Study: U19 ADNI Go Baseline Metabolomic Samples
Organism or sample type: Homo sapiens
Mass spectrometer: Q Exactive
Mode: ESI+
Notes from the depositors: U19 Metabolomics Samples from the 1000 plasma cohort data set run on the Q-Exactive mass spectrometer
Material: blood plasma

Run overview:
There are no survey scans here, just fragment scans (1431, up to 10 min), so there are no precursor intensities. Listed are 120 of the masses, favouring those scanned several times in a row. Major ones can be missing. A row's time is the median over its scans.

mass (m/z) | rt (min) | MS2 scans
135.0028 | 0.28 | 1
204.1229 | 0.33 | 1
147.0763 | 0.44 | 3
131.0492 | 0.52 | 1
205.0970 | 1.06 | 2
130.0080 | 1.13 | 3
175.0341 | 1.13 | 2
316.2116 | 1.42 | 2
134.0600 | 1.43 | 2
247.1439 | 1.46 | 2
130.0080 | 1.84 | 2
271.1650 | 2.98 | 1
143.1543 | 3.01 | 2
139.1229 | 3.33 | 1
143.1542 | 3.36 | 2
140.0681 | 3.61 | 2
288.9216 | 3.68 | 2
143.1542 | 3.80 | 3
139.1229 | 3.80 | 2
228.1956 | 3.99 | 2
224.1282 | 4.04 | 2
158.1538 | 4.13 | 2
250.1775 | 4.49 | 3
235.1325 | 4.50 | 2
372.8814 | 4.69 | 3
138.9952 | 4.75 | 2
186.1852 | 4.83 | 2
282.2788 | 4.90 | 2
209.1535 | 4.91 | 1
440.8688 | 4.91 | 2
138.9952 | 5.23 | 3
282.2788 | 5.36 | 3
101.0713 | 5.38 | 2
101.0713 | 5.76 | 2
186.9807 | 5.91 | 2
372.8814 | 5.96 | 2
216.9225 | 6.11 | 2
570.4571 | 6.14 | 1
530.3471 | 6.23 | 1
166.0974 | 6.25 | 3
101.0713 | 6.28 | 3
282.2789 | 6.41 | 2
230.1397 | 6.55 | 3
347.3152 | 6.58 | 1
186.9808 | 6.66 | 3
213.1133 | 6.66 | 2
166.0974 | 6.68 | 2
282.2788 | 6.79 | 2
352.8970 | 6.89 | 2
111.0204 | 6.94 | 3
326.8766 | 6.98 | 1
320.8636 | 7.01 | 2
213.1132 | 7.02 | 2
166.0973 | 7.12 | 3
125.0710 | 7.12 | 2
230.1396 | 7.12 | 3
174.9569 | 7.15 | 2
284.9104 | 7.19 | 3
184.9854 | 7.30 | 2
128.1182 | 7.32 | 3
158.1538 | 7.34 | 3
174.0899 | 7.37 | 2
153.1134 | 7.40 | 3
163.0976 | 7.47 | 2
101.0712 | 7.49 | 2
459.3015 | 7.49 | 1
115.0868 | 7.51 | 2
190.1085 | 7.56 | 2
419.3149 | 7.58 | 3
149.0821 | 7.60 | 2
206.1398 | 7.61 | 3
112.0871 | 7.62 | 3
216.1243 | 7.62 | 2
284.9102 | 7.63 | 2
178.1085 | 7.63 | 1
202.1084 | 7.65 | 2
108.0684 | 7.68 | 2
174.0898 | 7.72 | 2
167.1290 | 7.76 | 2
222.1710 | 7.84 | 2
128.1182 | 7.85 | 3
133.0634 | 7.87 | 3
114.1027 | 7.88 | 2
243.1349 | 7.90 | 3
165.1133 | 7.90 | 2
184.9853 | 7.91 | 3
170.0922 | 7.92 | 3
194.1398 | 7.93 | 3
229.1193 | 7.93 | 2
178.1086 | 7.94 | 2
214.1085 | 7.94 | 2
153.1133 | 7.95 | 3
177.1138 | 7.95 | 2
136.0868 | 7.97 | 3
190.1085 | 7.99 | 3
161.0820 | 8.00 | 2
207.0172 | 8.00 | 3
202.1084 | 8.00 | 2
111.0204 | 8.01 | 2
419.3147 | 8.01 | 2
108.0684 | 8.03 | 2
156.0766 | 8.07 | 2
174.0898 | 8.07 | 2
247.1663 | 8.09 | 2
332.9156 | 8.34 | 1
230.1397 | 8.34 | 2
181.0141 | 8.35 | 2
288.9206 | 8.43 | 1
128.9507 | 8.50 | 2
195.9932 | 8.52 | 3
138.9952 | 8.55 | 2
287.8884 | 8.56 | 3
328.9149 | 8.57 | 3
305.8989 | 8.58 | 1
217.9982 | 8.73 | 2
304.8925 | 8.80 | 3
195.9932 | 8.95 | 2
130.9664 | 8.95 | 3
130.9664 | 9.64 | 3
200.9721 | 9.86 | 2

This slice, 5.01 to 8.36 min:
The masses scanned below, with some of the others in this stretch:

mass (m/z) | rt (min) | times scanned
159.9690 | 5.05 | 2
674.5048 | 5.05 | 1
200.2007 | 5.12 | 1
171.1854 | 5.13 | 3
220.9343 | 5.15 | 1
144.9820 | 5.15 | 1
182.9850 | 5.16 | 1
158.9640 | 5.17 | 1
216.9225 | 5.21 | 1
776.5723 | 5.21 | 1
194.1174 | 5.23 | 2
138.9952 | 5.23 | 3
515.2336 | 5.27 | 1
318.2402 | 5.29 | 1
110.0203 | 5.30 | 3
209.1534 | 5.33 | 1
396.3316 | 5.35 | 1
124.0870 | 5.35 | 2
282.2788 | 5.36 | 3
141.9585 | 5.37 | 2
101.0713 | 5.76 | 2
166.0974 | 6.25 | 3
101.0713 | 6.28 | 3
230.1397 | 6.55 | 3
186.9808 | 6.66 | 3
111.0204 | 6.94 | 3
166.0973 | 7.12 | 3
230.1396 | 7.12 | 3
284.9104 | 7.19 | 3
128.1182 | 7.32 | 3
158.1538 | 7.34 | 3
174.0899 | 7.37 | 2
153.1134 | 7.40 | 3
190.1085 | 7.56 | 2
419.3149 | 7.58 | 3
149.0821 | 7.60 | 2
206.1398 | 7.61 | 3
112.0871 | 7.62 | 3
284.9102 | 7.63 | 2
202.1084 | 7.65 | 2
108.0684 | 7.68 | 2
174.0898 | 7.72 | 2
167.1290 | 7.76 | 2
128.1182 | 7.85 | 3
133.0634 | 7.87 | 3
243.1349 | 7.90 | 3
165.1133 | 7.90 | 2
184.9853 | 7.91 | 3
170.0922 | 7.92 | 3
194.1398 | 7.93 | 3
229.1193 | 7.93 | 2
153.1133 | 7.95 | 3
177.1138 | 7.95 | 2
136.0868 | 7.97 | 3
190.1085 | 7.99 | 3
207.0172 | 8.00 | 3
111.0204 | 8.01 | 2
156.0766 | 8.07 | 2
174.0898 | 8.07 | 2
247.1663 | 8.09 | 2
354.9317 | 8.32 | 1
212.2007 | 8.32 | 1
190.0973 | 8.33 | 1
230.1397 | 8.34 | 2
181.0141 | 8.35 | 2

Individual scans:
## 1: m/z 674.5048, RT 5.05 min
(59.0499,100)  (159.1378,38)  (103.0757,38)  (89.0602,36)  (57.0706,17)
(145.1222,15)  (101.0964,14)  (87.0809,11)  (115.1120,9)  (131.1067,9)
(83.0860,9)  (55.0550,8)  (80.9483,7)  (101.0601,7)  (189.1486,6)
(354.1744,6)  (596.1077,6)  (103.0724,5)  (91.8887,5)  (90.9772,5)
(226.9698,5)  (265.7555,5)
Likely formula C33H68O12 ([M+NH4]+, ion C33H72NO12+). Likely class: Organooxygen compounds.

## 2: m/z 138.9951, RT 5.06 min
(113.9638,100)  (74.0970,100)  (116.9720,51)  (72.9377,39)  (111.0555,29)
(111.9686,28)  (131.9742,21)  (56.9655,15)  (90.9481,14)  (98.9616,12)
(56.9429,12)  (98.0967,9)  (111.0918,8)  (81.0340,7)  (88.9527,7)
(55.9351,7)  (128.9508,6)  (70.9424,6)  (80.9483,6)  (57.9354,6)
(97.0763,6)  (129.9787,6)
Reads as inorganic or metal-containing ion.

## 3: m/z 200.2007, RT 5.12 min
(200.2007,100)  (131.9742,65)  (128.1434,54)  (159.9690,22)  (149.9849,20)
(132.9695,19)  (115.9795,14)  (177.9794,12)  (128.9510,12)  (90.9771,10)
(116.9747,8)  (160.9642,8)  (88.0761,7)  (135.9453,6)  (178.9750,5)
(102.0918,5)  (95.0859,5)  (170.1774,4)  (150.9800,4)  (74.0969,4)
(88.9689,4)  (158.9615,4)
Ion formula C12H26NO+; adduct and structure open. This scan alone may not settle the call. Much of the strong signal is not assigned to this ion.

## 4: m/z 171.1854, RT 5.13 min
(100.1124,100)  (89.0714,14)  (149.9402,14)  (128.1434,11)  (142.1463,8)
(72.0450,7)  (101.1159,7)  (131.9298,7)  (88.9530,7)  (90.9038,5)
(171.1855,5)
Likely formula C10H22N2 ([M+H]+, ion C10H23N2+).

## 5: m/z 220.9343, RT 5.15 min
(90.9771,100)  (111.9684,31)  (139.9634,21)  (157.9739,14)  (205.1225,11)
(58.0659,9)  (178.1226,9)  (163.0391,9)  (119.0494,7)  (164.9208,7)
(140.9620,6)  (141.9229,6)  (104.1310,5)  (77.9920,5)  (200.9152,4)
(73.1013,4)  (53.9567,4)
Reads as inorganic or metal-containing ion.

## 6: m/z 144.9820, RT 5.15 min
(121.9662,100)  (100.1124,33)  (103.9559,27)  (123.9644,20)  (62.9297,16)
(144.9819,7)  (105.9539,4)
Reads as inorganic or metal-containing ion.

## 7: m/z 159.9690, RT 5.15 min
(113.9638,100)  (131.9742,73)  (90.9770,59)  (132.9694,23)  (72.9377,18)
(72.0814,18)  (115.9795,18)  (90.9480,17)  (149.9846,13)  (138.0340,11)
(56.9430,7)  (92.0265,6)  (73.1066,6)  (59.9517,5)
Reads as inorganic or metal-containing ion.

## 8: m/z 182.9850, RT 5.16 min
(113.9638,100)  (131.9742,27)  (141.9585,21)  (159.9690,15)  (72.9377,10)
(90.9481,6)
Reads as inorganic or metal-containing ion.

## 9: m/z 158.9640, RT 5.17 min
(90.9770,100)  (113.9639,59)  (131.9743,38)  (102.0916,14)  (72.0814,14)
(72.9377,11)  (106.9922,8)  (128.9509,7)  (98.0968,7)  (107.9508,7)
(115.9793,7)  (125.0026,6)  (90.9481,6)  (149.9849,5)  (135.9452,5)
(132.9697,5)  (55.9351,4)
Reads as salt cluster ion.

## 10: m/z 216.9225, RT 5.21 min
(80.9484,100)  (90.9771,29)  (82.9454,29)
Probably not a sample metabolite as such: salt cluster ion, C2O2ClF3Na3+.

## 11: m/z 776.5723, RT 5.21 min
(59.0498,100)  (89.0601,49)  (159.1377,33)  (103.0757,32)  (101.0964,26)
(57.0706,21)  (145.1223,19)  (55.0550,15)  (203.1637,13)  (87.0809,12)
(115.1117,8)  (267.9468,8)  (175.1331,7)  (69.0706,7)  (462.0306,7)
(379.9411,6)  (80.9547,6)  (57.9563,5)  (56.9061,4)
Likely formula C38H78O14 ([M+NH4]+, ion C38H82NO14+).

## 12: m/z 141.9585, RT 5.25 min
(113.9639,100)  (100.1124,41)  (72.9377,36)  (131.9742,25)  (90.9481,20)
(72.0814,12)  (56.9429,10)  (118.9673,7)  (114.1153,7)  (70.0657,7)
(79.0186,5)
Reads as inorganic or metal-containing ion.

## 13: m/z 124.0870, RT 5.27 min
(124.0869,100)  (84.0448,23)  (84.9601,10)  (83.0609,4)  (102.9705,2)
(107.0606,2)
Best ion formula, uncertain: C6H10N3+.

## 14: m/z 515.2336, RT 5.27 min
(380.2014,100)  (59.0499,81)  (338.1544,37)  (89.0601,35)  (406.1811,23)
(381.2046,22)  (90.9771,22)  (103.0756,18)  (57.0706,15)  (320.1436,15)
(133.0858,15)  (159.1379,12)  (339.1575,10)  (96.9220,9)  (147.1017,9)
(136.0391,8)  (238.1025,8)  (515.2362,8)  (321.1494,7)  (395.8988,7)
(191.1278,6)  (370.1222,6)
Best ion formula, uncertain: C31H32FN2O4+.

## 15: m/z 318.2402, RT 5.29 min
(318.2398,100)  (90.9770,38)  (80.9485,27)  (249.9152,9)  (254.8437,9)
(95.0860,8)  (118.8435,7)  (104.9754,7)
Ion formula C18H33NNaO2+; adduct and structure open. This ion alone may not settle the call.

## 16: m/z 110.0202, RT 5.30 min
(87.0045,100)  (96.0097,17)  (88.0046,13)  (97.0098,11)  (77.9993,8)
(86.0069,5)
Reads as inorganic or metal-containing ion. This scan alone may not settle the call.

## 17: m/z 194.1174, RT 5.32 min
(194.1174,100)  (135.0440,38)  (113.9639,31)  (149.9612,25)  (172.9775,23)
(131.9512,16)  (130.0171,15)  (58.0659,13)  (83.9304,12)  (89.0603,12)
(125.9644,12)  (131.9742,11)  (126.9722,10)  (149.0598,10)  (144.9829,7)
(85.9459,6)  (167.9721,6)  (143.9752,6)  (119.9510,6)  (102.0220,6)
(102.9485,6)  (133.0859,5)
Neutral losses: C2H7N to 149.0598, C3H9N to 135.0440. Ion formula C11H16NO2+; adduct and structure open. This scan alone may not settle the call.

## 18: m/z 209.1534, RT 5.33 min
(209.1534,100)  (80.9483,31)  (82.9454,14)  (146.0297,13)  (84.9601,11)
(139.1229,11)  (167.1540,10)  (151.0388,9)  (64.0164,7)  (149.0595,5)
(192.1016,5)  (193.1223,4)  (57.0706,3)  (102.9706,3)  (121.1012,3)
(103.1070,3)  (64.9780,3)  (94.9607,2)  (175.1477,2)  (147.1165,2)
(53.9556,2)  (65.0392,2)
Ion formula C13H21O2+; adduct and structure open. This scan alone may not settle the call.

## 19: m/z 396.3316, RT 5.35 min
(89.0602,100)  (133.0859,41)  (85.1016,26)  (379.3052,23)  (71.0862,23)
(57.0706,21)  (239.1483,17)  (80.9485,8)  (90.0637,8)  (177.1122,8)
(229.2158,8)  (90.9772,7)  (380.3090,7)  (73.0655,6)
Neutral losses: NH3 to 379.3052. Tentatively 2-[2-[2-[2-(2-decoxyethoxy)ethoxy]ethoxy]ethoxy]ethanol, CCCCCCCCCCOCCOCCOCCOCCOCCO or a related isomer (C20H42O6, [M+NH4]+). Likely class: Organooxygen compounds.

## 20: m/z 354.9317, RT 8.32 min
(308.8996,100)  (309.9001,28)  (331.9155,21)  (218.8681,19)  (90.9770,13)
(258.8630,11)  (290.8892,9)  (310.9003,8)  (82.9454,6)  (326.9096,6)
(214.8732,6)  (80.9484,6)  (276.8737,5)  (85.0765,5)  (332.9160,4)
Reads as inorganic or metal-containing ion.

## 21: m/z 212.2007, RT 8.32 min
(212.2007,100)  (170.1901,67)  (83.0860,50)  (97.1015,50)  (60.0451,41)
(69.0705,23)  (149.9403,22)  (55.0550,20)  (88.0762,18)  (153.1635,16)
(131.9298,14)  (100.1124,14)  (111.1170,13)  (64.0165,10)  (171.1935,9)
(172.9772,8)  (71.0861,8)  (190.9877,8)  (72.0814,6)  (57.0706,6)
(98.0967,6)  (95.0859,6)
Neutral losses: C2H2O to 170.1901. Likely formula C13H25NO ([M+H]+, ion C13H26NO+).

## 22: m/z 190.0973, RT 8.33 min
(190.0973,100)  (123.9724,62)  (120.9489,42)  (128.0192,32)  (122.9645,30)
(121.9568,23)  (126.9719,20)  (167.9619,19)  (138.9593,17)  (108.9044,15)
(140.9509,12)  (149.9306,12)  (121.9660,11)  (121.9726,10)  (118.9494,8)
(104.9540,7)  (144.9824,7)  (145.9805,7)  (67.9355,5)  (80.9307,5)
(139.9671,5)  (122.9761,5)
Reads as inorganic or metal-containing ion.

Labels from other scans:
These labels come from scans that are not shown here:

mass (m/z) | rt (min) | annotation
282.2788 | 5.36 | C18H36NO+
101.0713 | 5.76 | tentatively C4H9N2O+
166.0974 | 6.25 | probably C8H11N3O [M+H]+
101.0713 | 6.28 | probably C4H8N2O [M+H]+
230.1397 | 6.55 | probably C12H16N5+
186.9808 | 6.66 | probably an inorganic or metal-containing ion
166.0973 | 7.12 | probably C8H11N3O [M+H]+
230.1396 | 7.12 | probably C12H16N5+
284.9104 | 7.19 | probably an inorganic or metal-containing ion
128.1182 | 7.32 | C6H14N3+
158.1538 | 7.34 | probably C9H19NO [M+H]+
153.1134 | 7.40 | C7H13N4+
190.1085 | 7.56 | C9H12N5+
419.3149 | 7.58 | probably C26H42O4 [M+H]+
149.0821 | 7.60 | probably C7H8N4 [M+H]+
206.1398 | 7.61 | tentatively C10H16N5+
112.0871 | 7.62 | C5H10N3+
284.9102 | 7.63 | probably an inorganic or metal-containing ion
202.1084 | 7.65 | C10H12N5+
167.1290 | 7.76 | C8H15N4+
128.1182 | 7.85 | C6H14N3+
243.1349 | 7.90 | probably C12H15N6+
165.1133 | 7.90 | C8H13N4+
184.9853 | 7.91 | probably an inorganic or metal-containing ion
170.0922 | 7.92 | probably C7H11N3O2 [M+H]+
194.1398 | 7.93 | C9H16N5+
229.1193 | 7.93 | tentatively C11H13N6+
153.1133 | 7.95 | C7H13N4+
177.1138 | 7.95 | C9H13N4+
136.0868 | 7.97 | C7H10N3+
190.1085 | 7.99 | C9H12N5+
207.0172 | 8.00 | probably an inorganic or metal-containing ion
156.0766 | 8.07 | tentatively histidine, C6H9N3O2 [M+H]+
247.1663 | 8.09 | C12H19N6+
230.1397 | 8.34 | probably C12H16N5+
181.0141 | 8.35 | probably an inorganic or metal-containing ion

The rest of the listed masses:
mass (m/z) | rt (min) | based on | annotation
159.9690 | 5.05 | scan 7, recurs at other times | probably an inorganic or metal-containing ion (perhaps background, or a peak's tail)
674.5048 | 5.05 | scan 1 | probably C33H68O12 [M+NH4]+
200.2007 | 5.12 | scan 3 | probably C12H26NO+ (the spectrum may be mixed)
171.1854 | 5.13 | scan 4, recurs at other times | probably C10H22N2 [M+H]+ (perhaps background, or a peak's tail)
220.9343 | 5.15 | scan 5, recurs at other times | probably an inorganic or metal-containing ion (perhaps background, or a peak's tail)
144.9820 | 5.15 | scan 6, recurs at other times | probably an inorganic or metal-containing ion (perhaps background, or a peak's tail)
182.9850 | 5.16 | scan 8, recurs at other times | probably an inorganic or metal-containing ion (perhaps background, or a peak's tail)
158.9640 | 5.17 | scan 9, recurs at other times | probably a salt cluster ion (perhaps background, or a peak's tail)
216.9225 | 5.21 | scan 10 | probably a salt cluster ion
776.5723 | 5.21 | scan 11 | probably C38H78O14 [M+NH4]+
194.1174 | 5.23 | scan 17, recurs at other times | probably C11H16NO2+ (perhaps background, or a peak's tail)
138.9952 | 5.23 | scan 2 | probably an inorganic or metal-containing ion
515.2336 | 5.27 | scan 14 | tentatively C31H32FN2O4+
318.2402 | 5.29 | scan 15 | probably C18H33NNaO2+
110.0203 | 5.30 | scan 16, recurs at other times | probably an inorganic or metal-containing ion (perhaps background, or a peak's tail)
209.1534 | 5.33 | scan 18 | probably C13H21O2+
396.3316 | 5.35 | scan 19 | tentatively 2-[2-[2-[2-(2-decoxyethoxy)ethoxy]ethoxy]ethoxy]ethanol or an isomer, C20H42O6 [M+NH4]+, usually a lab contaminant
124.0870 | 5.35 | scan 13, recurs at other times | tentatively C6H10N3+ (perhaps background, or a peak's tail)
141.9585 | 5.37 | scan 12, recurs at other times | probably an inorganic or metal-containing ion (perhaps background, or a peak's tail)
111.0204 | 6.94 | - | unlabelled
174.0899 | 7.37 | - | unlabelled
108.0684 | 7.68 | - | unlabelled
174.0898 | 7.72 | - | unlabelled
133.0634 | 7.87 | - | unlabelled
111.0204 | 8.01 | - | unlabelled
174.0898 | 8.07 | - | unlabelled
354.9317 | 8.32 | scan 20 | probably an inorganic or metal-containing ion
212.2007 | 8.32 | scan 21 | probably C13H25NO [M+H]+
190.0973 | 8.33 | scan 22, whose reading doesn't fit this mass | unlabelled